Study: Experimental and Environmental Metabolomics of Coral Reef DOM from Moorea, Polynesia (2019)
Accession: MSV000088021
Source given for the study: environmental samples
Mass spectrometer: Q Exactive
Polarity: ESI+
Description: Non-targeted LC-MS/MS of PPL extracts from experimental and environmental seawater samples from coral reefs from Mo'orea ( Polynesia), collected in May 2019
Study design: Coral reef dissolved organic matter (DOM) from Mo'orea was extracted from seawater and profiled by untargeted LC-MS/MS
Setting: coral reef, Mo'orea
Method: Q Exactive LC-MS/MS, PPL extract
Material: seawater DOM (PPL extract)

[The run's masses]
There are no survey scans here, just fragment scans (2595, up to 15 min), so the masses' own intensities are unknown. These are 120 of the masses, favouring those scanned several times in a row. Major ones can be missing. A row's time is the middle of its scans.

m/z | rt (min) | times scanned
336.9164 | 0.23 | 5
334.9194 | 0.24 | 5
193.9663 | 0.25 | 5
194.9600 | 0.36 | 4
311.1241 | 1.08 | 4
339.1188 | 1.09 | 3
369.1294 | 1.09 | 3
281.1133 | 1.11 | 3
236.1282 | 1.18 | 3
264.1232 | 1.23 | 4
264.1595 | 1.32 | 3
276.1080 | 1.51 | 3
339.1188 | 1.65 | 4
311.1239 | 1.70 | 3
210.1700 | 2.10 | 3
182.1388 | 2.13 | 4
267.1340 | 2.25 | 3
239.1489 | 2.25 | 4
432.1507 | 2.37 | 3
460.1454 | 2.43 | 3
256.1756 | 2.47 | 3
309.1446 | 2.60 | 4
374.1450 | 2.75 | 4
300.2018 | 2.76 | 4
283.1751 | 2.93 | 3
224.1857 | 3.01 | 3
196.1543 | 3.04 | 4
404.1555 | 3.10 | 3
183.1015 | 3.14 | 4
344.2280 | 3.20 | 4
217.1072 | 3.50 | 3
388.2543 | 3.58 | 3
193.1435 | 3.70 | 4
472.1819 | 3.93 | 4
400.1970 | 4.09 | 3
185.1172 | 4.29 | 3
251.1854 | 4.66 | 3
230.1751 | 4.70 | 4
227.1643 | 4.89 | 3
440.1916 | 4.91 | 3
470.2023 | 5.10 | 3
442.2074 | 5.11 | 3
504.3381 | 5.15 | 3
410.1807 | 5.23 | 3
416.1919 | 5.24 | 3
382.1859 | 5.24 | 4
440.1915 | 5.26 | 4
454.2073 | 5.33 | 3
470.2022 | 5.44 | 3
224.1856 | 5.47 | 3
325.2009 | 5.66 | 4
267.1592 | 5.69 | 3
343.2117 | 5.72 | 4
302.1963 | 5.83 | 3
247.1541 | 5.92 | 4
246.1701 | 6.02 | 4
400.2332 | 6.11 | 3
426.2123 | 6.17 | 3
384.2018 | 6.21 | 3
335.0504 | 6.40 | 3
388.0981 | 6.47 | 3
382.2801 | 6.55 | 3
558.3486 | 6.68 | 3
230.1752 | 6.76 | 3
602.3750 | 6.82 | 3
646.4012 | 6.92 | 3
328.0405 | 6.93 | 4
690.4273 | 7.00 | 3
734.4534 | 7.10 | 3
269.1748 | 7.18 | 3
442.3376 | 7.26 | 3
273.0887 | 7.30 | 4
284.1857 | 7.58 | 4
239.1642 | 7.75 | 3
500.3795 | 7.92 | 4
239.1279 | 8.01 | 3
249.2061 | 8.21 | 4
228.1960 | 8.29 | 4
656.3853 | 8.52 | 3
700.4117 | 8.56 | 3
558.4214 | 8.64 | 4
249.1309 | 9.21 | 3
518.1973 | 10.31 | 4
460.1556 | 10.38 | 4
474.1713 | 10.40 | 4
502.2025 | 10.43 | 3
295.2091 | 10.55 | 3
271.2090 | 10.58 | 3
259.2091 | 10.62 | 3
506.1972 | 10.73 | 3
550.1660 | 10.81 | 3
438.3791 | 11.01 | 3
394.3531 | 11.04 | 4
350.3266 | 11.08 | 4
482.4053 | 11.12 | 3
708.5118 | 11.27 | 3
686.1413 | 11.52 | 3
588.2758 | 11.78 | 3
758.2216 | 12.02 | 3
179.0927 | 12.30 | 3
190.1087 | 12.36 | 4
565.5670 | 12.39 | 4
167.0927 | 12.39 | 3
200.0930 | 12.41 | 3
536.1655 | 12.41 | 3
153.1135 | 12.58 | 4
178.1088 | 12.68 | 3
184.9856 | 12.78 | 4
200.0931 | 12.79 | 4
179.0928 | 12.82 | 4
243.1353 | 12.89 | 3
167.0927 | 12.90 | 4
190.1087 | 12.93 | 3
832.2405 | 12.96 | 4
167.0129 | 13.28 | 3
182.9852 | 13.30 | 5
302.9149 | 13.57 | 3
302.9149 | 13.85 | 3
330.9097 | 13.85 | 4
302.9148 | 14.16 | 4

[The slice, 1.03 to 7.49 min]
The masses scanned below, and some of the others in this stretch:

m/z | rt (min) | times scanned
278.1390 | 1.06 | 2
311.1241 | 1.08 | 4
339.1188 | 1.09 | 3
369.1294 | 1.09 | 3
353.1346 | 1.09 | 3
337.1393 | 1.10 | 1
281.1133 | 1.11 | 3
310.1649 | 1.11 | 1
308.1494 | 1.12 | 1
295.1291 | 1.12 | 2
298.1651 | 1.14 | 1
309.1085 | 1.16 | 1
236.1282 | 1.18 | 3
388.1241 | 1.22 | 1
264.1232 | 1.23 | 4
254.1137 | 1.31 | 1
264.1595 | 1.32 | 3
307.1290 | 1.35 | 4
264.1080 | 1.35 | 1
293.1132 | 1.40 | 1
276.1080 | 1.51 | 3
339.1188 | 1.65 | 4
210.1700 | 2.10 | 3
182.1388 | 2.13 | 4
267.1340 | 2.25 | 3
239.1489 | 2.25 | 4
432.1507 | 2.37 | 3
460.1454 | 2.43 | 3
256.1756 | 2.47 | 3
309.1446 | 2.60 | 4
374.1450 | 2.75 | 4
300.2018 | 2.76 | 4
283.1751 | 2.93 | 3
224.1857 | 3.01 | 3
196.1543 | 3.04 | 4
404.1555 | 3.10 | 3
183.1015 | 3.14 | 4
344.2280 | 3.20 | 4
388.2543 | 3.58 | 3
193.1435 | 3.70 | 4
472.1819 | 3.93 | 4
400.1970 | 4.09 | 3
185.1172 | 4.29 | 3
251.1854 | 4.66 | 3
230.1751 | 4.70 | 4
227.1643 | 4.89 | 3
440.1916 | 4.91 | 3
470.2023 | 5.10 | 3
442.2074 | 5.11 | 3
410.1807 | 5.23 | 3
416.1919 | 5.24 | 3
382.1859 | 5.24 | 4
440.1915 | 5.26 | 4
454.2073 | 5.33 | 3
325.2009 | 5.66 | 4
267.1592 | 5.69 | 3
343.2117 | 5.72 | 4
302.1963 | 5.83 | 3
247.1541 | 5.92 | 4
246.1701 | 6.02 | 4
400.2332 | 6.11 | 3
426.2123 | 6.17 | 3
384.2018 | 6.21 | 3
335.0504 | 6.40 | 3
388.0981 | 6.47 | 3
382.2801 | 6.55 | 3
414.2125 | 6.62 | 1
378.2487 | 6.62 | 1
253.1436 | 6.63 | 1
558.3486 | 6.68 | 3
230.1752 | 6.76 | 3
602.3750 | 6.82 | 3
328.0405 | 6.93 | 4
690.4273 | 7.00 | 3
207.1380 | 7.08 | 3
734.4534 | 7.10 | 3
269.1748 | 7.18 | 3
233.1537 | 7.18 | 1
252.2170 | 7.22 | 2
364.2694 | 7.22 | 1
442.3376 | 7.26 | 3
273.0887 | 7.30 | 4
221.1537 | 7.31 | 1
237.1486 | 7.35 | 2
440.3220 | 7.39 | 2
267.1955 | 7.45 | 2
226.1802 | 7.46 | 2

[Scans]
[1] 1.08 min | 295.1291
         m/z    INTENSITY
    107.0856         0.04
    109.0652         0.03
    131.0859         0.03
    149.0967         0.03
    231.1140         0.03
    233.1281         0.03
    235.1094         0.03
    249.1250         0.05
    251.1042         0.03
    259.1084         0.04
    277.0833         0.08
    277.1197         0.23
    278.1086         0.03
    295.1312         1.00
Losses from the precursor: H2O to 277.1197, 2 H2O to 259.1084, CH2O2 + H2O to 231.1140. By mass alone: 149.0967 C10H13O+, 131.0859 C10H11+, 109.0652 C7H9O+, 107.0856 C8H11+.

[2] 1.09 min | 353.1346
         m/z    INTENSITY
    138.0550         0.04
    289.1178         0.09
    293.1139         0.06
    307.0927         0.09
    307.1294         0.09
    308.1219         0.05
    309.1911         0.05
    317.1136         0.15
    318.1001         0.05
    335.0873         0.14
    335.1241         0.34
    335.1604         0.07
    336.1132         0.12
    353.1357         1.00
Best ion formula, uncertain: C16H21N2O7+. Confidence 0.85.
Annotated peaks:
  138.0550 C7H8NO2+
  289.1178 C15H17N2O4+ (CH2O2 + H2O lost)
  293.1139 C14H17N2O5+ (C2H4O2 lost)
  307.0927 C14H15N2O6+ (C2H6O lost)
  307.1294 C15H19N2O5+ (CH2O2 lost)
  317.1136 C16H17N2O5+ (2 H2O lost)
  335.1241 C16H19N2O6+ (H2O lost)
  353.1357 C16H21N2O7+ (precursor)

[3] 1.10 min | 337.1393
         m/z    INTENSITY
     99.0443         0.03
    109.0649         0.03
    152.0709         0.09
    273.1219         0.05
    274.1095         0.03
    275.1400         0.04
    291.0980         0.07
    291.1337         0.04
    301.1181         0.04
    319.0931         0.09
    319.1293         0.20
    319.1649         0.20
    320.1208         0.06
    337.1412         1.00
Best ion formula, uncertain: C16H21N2O6+. A better scan would help confirm this. Confidence 0.72.
Annotated peaks:
  99.0443 C5H7O2+
  109.0649 C7H9O+
  152.0709 C8H10NO2+ (C8H11NO4 lost)
  275.1400 C15H19N2O3+ (CH2O3 lost)
  291.0980 C14H15N2O5+ (C2H6O lost)
  291.1337 C15H19N2O4+ (CH2O2 lost)
  301.1181 C16H17N2O4+ (2 H2O lost)
  319.1293 C16H19N2O5+ (H2O lost)
  337.1412 C16H21N2O6+ (precursor)

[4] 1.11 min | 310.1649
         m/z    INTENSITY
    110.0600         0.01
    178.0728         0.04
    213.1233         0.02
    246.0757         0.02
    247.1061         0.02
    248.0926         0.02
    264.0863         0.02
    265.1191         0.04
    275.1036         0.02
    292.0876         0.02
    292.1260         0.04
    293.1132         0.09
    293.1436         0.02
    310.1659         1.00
Composition C16H24NO5+; not identified further. Another ion of the same compound would help confirm this.

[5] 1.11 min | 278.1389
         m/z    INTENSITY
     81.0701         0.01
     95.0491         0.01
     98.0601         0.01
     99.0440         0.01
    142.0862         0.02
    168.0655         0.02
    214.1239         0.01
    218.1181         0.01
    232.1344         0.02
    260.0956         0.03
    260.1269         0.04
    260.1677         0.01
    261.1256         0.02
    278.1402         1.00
Likely formula C15H19NO4 ([M+H]+, ion C15H20NO4+). Confidence 0.75.
Annotated peaks:
  81.0701 C6H9+ (C9H11NO4 lost)
  95.0491 C6H7O+ (C9H13NO3 lost)
  98.0601 C5H8NO+ (C10H12O3 lost)
  99.0440 C5H7O2+ (C10H13NO2 lost)
  142.0862 C7H12NO2+ (C8H8O2 lost)
  168.0655 C8H10NO3+ (C7H10O lost)
  218.1181 C13H16NO2+ (C2H4O2 lost)
  278.1402 C15H20NO4+ (precursor)

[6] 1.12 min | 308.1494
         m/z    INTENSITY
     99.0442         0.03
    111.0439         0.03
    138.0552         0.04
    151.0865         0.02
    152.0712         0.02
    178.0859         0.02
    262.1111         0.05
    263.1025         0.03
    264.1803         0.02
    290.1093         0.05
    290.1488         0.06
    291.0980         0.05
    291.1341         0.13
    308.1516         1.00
By mass alone: 152.0712 C8H10NO2+, 151.0865 C8H11N2O+, 138.0552 C7H8NO2+, 111.0439 C6H7O2+, 99.0442 C5H7O2+.

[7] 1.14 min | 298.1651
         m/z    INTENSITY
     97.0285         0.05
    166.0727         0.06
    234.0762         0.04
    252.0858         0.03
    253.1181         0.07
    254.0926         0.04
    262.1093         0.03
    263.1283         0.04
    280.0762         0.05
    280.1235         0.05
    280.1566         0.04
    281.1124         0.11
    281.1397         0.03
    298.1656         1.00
Best ion formula, uncertain: C15H24NO5+. Another ion of the same compound would help confirm this.

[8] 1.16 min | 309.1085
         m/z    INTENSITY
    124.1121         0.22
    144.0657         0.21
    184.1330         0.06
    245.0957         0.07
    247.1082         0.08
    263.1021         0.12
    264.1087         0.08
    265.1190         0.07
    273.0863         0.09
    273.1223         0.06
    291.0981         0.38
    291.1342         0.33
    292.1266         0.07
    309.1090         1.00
Best ion formula, uncertain: C14H17N2O6+. Confidence 0.88.
Annotated peaks:
  124.1121 C8H14N+ (C6H3NO6 lost)
  144.0657 C6H10NO3+ (C8H7NO3 lost)
  247.1082 C13H15N2O3+ (CH2O3 lost)
  263.1021 C13H15N2O4+ (CH2O2 lost)
  265.1190 C13H17N2O4+ (CO2 lost)
  273.0863 C14H13N2O4+ (2 H2O lost)
  291.0981 C14H15N2O5+ (H2O lost)
  309.1090 C14H17N2O6+ (precursor)

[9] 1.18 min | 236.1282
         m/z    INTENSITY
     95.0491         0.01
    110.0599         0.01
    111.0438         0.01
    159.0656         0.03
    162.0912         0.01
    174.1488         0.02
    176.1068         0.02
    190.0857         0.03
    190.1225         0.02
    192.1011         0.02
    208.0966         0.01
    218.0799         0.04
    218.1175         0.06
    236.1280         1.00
Likely formula C13H17NO3 ([M+H]+, ion C13H18NO3+). Confidence 0.85.
Annotated peaks:
  95.0491 C6H7O+ (C7H11NO2 lost)
  110.0599 C6H8NO+ (C7H10O2 lost)
  111.0438 C6H7O2+ (C7H11NO lost)
  162.0912 C10H12NO+ (C3H6O2 lost)
  176.1068 C11H14NO+ (C2H4O2 lost)
  190.0857 C11H12NO2+ (C2H6O lost)
  190.1225 C12H16NO+ (CH2O2 lost)
  192.1011 C11H14NO2+ (C2H4O lost)
  208.0966 C11H14NO3+ (C2H4 lost)
  218.1175 C13H16NO2+ (H2O lost)
  236.1280 C13H18NO3+ (precursor)

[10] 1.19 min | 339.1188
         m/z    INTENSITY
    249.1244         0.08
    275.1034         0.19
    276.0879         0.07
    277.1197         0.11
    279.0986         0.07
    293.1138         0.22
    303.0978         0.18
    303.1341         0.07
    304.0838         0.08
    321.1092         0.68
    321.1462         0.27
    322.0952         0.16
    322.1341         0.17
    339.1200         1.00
Likely formula C15H18N2O7 ([M+H]+, ion C15H19N2O7+). Confidence 0.87.
Annotated peaks:
  249.1244 C13H17N2O3+ (C2H2O4 lost)
  275.1034 C14H15N2O4+ (CH2O2 + H2O lost)
  279.0986 C13H15N2O5+ (C2H4O2 lost)
  293.1138 C14H17N2O5+ (CH2O2 lost)
  303.0978 C15H15N2O5+ (2 H2O lost)
  321.1092 C15H17N2O6+ (H2O lost)
  339.1200 C15H19N2O7+ (precursor)

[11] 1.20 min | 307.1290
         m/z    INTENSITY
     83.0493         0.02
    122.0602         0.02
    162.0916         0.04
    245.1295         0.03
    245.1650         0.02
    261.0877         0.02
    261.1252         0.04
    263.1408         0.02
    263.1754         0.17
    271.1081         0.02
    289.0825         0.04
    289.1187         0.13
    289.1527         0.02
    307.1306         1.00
Best ion formula, uncertain: C15H19N2O5+.

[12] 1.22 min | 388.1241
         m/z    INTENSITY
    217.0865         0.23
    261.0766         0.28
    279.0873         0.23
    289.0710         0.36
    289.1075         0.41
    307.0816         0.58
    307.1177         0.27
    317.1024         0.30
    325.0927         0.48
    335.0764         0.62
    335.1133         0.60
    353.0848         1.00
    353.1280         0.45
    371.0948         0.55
Likely formula C16H18O10 ([M+NH4]+, ion C16H22NO10+). Confidence 0.92.
Annotated peaks:
  217.0865 C13H13O3+ (C3H9NO7 lost)
  261.0766 C14H13O5+
  279.0873 C14H15O6+ (C2H7NO4 lost)
  289.0710 C15H13O6+
  307.0816 C15H15O7+
  325.0927 C15H17O8+ (CH5NO2 lost)
  335.0764 C16H15O8+ (2 H2O + NH3 lost)

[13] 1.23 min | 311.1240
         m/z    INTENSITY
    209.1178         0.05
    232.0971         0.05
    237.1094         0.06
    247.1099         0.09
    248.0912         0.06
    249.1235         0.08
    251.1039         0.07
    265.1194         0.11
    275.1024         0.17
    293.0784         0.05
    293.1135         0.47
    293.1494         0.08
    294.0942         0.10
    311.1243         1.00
Likely formula C14H18N2O6 ([M+H]+, ion C14H19N2O6+). Confidence 0.86.
Annotated peaks:
  209.1178 C12H17O3+ (C2H2N2O3 lost)
  232.0971 C13H14NO3+ (CH5NO3 lost)
  248.0912 C13H14NO4+ (CH5NO2 lost)
  249.1235 C13H17N2O3+ (CH2O3 lost)
  265.1194 C13H17N2O4+ (CH2O2 lost)
  275.1024 C14H15N2O4+ (2 H2O lost)
  293.1135 C14H17N2O5+ (H2O lost)
  311.1243 C14H19N2O6+ (precursor)

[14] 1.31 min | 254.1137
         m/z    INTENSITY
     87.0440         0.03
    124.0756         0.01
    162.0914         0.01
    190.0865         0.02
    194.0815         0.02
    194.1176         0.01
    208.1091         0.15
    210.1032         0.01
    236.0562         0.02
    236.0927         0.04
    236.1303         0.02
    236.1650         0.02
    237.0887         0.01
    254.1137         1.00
Best ion formula, uncertain: C11H16N3O4+. Confidence 0.80.
Annotated peaks:
  87.0440 C4H7O2+ (C7H9N3O2 lost)
  124.0756 C7H10NO+ (C4H6N2O3 lost)
  162.0914 C10H12NO+ (CH4N2O3 lost)
  194.0815 C10H12NO3+ (CH4N2O lost)
  208.1091 C10H14N3O2+ (CH2O2 lost)
  254.1137 C11H16N3O4+ (precursor)

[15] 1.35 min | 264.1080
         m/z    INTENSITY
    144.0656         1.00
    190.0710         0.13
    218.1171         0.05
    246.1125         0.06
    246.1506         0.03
Likely formula C10H17NO7 ([M+H]+, ion C10H18NO7+). Confidence 0.78.
Annotated peaks:
  144.0656 C6H10NO3+ (C4H8O4 lost)
  190.0710 C7H12NO5+ (C3H6O2 lost)
Structure candidates for C10H17NO7 [M+H]+, most likely first:
  10% CC(O)C(NC(CCCC(=O)O)C(=O)O)C(=O)O
  8% 2-acetamido-5-(2,3-dihydroxypropoxy)-5-oxopentanoic acid, CC(=O)NC(CCC(=O)OCC(O)CO)C(=O)O
  82% none of these

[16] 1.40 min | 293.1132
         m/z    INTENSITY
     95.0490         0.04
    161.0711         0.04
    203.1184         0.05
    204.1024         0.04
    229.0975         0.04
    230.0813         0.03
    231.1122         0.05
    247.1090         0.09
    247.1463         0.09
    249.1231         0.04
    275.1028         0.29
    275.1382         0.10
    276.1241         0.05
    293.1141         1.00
Best ion formula, uncertain: C14H17N2O5+. Confidence 0.82.
Annotated peaks:
  95.0490 C6H7O+ (C8H10N2O4 lost)
  161.0711 C9H9N2O+ (C5H8O4 lost)
  203.1184 C12H15N2O+ (C2H2O4 lost)
  204.1024 C12H14NO2+ (C2H3NO3 lost)
  229.0975 C13H13N2O2+ (CH2O2 + H2O lost)
  230.0813 C13H12NO3+ (CH5NO2 lost)
  231.1122 C13H15N2O2+ (CH2O3 lost)
  249.1231 C13H17N2O3+ (CO2 lost)
  275.1028 C14H15N2O4+ (H2O lost)
  293.1141 C14H17N2O5+ (precursor)

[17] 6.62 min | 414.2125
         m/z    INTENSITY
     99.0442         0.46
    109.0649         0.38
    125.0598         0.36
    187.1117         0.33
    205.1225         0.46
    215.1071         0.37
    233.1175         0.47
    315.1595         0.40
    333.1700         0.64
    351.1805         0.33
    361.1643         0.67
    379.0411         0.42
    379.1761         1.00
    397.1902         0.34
Likely formula C20H28O8 ([M+NH4]+, ion C20H32NO8+). Confidence 0.94.
Annotated peaks:
  99.0442 C5H7O2+
  109.0649 C7H9O+
  125.0598 C7H9O2+
  187.1117 C13H15O+
  205.1225 C13H17O2+
  215.1071 C14H15O2+
  233.1175 C14H17O3+ (C6H15NO5 lost)
  315.1595 C19H23O4+
  333.1700 C19H25O5+
  351.1805 C19H27O6+ (CH5NO2 lost)
  361.1643 C20H25O6+ (2 H2O + NH3 lost)
  379.1761 C20H27O7+ (H2O + NH3 lost)

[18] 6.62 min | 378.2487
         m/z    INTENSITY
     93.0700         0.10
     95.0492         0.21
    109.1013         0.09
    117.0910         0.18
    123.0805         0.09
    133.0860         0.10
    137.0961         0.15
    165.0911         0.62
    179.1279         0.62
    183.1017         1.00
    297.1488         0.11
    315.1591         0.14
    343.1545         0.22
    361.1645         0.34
Likely formula C18H32O7 ([M+NH4]+, ion C18H36NO7+). Confidence 0.90.
Annotated peaks:
  93.0700 C7H9+
  95.0492 C6H7O+
  109.1013 C8H13+
  117.0910 C6H13O2+
  123.0805 C8H11O+
  133.0860 C6H13O3+
  137.0961 C9H13O+
  165.0911 C10H13O2+
  179.1279 C8H19O4+ (C10H17NO3 lost)
  183.1017 C10H15O3+

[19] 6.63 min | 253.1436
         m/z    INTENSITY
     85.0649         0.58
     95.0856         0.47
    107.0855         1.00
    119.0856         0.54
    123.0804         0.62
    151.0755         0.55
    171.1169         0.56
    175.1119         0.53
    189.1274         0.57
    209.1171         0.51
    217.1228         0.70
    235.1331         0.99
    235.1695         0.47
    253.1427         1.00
Composition C14H21O4+; not identified further. Confidence 1.00.
Annotated peaks:
  85.0649 C5H9O+ (C9H12O3 lost)
  95.0856 C7H11+ (C7H10O4 lost)
  107.0855 C8H11+ (C6H10O4 lost)
  119.0856 C9H11+ (C5H10O4 lost)
  123.0804 C8H11O+ (C6H10O3 lost)
  151.0755 C9H11O2+ (C5H10O2 lost)
  171.1169 C13H15+
  175.1119 C12H15O+ (C2H6O3 lost)
  189.1274 C13H17O+ (CH2O2 + H2O lost)
  209.1171 C12H17O3+ (C2H4O lost)
  217.1228 C14H17O2+ (2 H2O lost)
  235.1331 C14H19O3+ (H2O lost)
  253.1427 C14H21O4+ (precursor)

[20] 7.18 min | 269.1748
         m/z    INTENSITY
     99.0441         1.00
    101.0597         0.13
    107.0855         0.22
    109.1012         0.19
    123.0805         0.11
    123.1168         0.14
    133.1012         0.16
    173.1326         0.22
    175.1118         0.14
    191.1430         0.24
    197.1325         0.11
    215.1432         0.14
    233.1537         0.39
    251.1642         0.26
Composition C15H25O4+; not identified further. Confidence 1.00.
Annotated peaks:
  99.0441 C5H7O2+ (C10H18O2 lost)
  101.0597 C5H9O2+ (C10H16O2 lost)
  107.0855 C8H11+ (C7H14O4 lost)
  109.1012 C8H13+ (C7H12O4 lost)
  123.0805 C8H11O+ (C7H14O3 lost)
  123.1168 C9H15+ (C6H10O4 lost)
  133.1012 C10H13+ (C5H12O4 lost)
  173.1326 C13H17+
  175.1118 C12H15O+
  191.1430 C13H19O+ (C2H6O3 lost)
  197.1325 C15H17+
  215.1432 C15H19O+ (3 H2O lost)
  233.1537 C15H21O2+ (2 H2O lost)
  251.1642 C15H23O3+ (H2O lost)

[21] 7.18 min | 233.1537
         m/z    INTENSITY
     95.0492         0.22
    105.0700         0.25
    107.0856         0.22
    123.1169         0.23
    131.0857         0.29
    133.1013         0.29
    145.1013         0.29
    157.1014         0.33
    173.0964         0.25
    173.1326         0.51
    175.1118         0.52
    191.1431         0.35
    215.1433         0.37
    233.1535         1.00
Composition C15H21O2+; not identified further. Confidence 1.00.
Annotated peaks:
  95.0492 C6H7O+ (C9H14O lost)
  105.0700 C8H9+ (C7H12O2 lost)
  107.0856 C8H11+ (C7H10O2 lost)
  123.1169 C9H15+ (C6H6O2 lost)
  131.0857 C10H11+ (C5H10O2 lost)
  133.1013 C10H13+ (C5H8O2 lost)
  145.1013 C11H13+ (C4H8O2 lost)
  157.1014 C12H13+ (C3H8O2 lost)
  173.0964 C12H13O+ (C3H8O lost)
  173.1326 C13H17+ (C2H4O2 lost)
  175.1118 C12H15O+ (C3H6O lost)
  191.1431 C13H19O+ (C2H2O lost)
  215.1433 C15H19O+ (H2O lost)
  233.1535 C15H21O2+ (precursor)

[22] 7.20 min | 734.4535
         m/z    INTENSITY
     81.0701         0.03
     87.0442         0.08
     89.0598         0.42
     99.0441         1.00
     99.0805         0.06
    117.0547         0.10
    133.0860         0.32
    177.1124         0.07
Likely formula C33H64O16 ([M+NH4]+, ion C33H68NO16+). Confidence 0.96.
Annotated peaks:
  87.0442 C4H7O2+
  89.0598 C4H9O2+
  99.0441 C5H7O2+
  99.0805 C6H11O+
  117.0547 C5H9O3+
  133.0860 C6H13O3+
  177.1124 C8H17O4+

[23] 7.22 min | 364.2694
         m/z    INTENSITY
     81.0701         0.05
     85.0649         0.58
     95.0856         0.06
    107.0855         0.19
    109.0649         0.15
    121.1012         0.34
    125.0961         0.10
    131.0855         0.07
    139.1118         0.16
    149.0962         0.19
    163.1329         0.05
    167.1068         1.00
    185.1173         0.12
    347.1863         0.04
Likely formula C18H34O6 ([M+NH4]+, ion C18H38NO6+). Confidence 0.99.
Annotated peaks:
  81.0701 C6H9+
  85.0649 C5H9O+
  95.0856 C7H11+
  107.0855 C8H11+
  109.0649 C7H9O+
  121.1012 C9H13+
  125.0961 C8H13O+
  131.0855 C10H11+
  139.1118 C9H15O+
  149.0962 C10H13O+
  163.1329 C8H19O3+
  167.1068 C10H15O2+
  185.1173 C10H17O3+

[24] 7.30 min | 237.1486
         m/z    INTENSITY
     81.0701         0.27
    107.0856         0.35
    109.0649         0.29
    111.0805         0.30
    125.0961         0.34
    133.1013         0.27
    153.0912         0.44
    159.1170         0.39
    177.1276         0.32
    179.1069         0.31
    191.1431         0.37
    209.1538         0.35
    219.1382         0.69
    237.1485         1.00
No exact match. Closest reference: Dihydroartemisinin, CC1CCC2C(C)C(O)OC3OC4(C)CCC1C32OO4 ([M+H-2H2O]+ 249.1485), shifted by -12.0000 (-C). That gives C14H21O3+. The formula is firmer than the structure.
Annotated peaks:
  81.0701 C6H9+ (C8H12O3 lost)
  107.0856 C8H11+ (C6H10O3 lost)
  109.0649 C7H9O+ (C7H12O2 lost)
  111.0805 C7H11O+ (C7H10O2 lost)
  133.1013 C10H13+ (C4H8O3 lost)
  159.1170 C12H15+ (C2H6O3 lost)
  177.1276 C12H17O+ (C2H4O2 lost)
  179.1069 C11H15O2+ (C3H6O lost)
  191.1431 C13H19O+ (CH2O2 lost)
  209.1538 C13H21O2+ (CO lost)
  219.1382 C14H19O2+ (H2O lost)
  237.1485 C14H21O3+ (precursor)

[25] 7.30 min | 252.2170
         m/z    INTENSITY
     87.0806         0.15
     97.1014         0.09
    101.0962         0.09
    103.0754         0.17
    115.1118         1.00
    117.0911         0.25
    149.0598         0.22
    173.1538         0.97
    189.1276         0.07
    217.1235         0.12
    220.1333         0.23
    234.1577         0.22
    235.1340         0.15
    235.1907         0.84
Likely formula C12H26O4 ([M+NH4]+, ion C12H30NO4+). Confidence 0.99. Likely class: Organooxygen compounds.
Annotated peaks:
  87.0806 C5H11O+
  97.1014 C7H13+
  101.0962 C6H13O+
  103.0754 C5H11O2+
  115.1118 C7H15O+
  117.0911 C6H13O2+
  173.1538 C10H21O2+
  235.1907 C12H27O4+ (NH3 lost)

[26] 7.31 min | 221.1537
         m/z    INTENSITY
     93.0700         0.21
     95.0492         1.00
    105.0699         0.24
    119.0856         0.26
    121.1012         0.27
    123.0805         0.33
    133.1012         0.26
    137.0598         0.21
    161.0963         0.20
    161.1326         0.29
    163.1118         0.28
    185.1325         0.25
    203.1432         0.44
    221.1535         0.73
Composition C14H21O2+; not identified further. Confidence 1.00.
Annotated peaks:
  93.0700 C7H9+ (C7H12O2 lost)
  95.0492 C6H7O+ (C8H14O lost)
  105.0699 C8H9+ (C6H12O2 lost)
  119.0856 C9H11+ (C5H10O2 lost)
  121.1012 C9H13+ (C5H8O2 lost)
  123.0805 C8H11O+ (C6H10O lost)
  133.1012 C10H13+ (C4H8O2 lost)
  137.0598 C8H9O2+ (C6H12 lost)
  161.0963 C11H13O+ (C3H8O lost)
  161.1326 C12H17+ (C2H4O2 lost)
  163.1118 C11H15O+ (C3H6O lost)
  185.1325 C14H17+ (2 H2O lost)
  203.1432 C14H19O+ (H2O lost)
  221.1535 C14H21O2+ (precursor)

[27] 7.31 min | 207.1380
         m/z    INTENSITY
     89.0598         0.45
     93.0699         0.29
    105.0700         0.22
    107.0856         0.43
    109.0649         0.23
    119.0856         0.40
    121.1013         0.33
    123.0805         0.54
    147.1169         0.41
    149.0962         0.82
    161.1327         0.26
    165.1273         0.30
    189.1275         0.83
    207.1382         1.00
Composition C13H19O2+; not identified further. Confidence 1.00.
Annotated peaks:
  93.0699 C7H9+ (C6H10O2 lost)
  105.0700 C8H9+ (C5H10O2 lost)
  107.0856 C8H11+ (C5H8O2 lost)
  109.0649 C7H9O+ (C6H10O lost)
  119.0856 C9H11+ (C4H8O2 lost)
  121.1013 C9H13+ (C4H6O2 lost)
  123.0805 C8H11O+ (C5H8O lost)
  147.1169 C11H15+ (C2H4O2 lost)
  149.0962 C10H13O+ (C3H6O lost)
  161.1327 C12H17+ (CH2O2 lost)
  165.1273 C11H17O+ (C2H2O lost)
  189.1275 C13H17O+ (H2O lost)
  207.1382 C13H19O2+ (precursor)

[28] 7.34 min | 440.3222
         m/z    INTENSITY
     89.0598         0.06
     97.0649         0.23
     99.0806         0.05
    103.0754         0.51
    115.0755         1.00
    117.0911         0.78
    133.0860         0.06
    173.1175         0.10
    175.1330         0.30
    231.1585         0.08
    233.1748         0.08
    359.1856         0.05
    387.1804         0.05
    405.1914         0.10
Likely formula C21H42O8 ([M+NH4]+, ion C21H46NO8+). Confidence 0.97.
Annotated peaks:
  89.0598 C4H9O2+
  97.0649 C6H9O+
  99.0806 C6H11O+
  103.0754 C5H11O2+
  115.0755 C6H11O2+
  117.0911 C6H13O2+
  133.0860 C6H13O3+
  173.1175 C9H17O3+
  175.1330 C9H19O3+
  231.1585 C12H23O4+
  233.1748 C12H25O4+

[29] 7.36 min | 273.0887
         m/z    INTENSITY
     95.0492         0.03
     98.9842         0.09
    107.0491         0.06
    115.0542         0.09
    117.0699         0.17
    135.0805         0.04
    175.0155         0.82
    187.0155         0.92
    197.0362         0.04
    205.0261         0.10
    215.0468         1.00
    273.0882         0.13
Composition C14H18KO3+; not identified further. Another ion of the same compound would help confirm this. Confidence 0.94.
Annotated peaks:
  98.9842 C2H4KO2+ (C12H14O lost)
  107.0491 C7H7O+ (C7H11KO2 lost)
  115.0542 C9H7+ (C5H11KO3 lost)
  117.0699 C9H9+ (C5H9KO3 lost)
  175.0155 C8H8KO2+ (C6H10O lost)
  187.0155 C9H8KO2+ (C5H10O lost)
  197.0362 C11H10KO+ (C3H8O2 lost)
  205.0261 C9H10KO3+ (C5H8 lost)
  215.0468 C11H12KO2+ (C3H6O lost)
  273.0882 C14H18KO3+ (precursor)

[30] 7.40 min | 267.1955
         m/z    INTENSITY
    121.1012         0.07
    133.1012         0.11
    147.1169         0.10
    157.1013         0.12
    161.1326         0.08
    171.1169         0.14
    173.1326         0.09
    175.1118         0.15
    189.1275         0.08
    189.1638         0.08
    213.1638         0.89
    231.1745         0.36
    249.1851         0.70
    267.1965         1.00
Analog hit: aphidicolin | CC1(CO)C(O)CCC2(C)C1CCC1CC3CC12CCC3(O)CO | [M+H-H2O]+ | delta -54.0470 | -C4H6. Ion formula C16H27O3+. The link is tentative.
Annotated peaks:
  121.1012 C9H13+ (C7H14O3 lost)
  133.1012 C10H13+ (C6H14O3 lost)
  147.1169 C11H15+ (C5H12O3 lost)
  161.1326 C12H17+ (C4H10O3 lost)
  171.1169 C13H15+
  173.1326 C13H17+
  189.1275 C13H17O+
  213.1638 C16H21+ (3 H2O lost)
  231.1745 C16H23O+ (2 H2O lost)
  249.1851 C16H25O2+ (H2O lost)
  267.1965 C16H27O3+ (precursor)

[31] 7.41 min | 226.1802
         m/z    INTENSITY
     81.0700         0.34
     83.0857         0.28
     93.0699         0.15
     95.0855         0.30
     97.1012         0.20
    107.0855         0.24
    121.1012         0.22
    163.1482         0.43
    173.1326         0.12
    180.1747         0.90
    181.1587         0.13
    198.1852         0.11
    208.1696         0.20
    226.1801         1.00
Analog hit: Brassylic acid | O=C(O)CCCCCCCCCCCC(=O)O | [M+H-H2O]+ | delta -0.9840 | +HN -O. Ion formula C13H24NO2+. Most simply O replaced by NH (such as acid to amide), position undetermined. The scaffold is a hypothesis.
Annotated peaks:
  81.0700 C6H9+ (C7H15NO2 lost)
  83.0857 C6H11+ (C7H13NO2 lost)
  93.0699 C7H9+ (C6H15NO2 lost)
  95.0855 C7H11+ (C6H13NO2 lost)
  97.1012 C7H13+ (C6H11NO2 lost)
  107.0855 C8H11+ (C5H13NO2 lost)
  121.1012 C9H13+ (C4H11NO2 lost)
  163.1482 C12H19+ (CH5NO2 lost)
  173.1326 C13H17+ (2 H2O + NH3 lost)
  180.1747 C12H22N+ (CH2O2 lost)
  181.1587 C12H21O+ (CH3NO lost)
  208.1696 C13H22NO+ (H2O lost)
  226.1801 C13H24NO2+ (precursor)

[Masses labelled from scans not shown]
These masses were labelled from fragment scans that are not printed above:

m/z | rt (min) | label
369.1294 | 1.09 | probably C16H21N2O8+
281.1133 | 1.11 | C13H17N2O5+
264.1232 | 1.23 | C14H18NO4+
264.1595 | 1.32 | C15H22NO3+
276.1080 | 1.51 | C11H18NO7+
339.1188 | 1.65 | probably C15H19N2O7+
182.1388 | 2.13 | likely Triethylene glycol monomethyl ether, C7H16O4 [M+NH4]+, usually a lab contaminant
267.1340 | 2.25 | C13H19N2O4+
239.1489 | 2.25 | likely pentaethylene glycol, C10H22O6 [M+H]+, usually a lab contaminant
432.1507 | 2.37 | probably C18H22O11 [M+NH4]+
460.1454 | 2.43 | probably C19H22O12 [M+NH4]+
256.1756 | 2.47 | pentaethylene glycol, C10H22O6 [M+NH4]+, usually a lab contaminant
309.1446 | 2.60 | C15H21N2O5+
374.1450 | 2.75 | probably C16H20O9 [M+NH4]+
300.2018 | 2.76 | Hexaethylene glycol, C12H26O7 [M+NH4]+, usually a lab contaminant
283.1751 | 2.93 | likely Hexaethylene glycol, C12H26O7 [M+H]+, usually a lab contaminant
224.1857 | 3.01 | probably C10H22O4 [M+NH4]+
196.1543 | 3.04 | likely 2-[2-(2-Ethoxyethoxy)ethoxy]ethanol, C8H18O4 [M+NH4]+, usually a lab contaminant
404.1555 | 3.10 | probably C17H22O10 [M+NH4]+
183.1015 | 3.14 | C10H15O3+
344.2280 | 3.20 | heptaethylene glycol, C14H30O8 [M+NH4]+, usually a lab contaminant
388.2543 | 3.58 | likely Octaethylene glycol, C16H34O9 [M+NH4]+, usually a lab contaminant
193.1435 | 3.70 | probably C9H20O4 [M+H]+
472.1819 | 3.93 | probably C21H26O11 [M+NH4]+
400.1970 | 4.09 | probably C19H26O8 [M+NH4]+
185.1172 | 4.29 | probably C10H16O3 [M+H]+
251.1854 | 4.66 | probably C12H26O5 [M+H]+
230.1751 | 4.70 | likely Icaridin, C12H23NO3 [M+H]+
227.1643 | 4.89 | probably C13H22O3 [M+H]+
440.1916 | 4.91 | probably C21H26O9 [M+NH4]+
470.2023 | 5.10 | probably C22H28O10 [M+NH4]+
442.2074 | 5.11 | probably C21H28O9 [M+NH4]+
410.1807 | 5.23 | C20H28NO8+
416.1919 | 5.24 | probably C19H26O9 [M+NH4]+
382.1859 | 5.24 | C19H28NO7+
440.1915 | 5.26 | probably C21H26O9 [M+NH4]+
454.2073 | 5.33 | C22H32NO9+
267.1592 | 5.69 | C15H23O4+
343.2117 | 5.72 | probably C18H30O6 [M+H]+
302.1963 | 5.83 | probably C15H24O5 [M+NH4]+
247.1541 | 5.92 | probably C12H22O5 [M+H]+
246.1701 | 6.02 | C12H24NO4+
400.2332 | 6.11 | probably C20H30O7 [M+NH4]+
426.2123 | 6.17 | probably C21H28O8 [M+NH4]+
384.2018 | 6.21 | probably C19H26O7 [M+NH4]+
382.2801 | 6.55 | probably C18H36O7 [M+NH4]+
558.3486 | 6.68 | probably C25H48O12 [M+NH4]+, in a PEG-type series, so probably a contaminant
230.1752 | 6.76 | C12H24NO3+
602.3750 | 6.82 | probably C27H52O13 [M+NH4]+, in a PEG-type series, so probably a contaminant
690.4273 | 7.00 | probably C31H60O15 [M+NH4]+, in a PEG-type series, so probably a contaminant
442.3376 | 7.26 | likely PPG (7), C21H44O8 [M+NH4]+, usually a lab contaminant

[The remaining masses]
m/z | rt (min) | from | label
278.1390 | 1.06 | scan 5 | probably C15H19NO4 [M+H]+
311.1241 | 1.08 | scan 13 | probably C14H18N2O6 [M+H]+
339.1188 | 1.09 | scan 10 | probably C15H18N2O7 [M+H]+
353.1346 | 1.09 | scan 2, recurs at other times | tentatively C16H21N2O7+ (perhaps background, or a peak's tail)
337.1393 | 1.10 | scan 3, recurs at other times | tentatively C16H21N2O6+ (perhaps background, or a peak's tail)
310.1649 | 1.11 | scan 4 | probably C16H24NO5+
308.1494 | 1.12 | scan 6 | not assigned
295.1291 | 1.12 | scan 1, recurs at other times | not assigned (perhaps background, or a peak's tail)
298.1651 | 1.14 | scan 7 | tentatively C15H24NO5+
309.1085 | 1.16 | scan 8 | tentatively C14H17N2O6+
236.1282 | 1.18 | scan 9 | probably C13H17NO3 [M+H]+
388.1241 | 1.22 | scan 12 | probably C16H18O10 [M+NH4]+
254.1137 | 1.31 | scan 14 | tentatively C11H16N3O4+
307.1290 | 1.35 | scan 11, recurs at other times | tentatively C15H19N2O5+ (perhaps background, or a peak's tail)
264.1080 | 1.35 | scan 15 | probably C10H17NO7 [M+H]+
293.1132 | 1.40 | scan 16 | tentatively C14H17N2O5+
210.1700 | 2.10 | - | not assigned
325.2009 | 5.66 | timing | probably [M+H-H2O]+ of the molecule that gives 343.2117 (C18H30O6)
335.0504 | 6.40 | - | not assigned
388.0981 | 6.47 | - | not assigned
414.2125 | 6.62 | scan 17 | probably C20H28O8 [M+NH4]+
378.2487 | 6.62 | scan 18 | probably C18H32O7 [M+NH4]+
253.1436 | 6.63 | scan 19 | C14H21O4+
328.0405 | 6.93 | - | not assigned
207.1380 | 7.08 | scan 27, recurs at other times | C13H19O2+ (perhaps background, or a peak's tail)
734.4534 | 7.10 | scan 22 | probably C33H64O16 [M+NH4]+, in a PEG-type series, so probably a contaminant
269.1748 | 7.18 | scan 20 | C15H25O4+
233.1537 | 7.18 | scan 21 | C15H21O2+
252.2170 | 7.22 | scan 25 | probably C12H26O4 [M+NH4]+
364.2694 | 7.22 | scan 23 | probably C18H34O6 [M+NH4]+
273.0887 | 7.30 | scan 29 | probably C14H18KO3+
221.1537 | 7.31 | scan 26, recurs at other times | C14H21O2+ (perhaps background, or a peak's tail)
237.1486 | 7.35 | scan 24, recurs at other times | C14H21O3+ (perhaps background, or a peak's tail)
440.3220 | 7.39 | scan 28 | probably C21H42O8 [M+NH4]+
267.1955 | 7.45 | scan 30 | C16H27O3+
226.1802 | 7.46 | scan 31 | C13H24NO2+

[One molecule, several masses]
- At 5.72 min, 2 masses probably come from one molecule, C18H30O6: 343.2117 [M+H]+ and 325.2009 [M+H-H2O]+.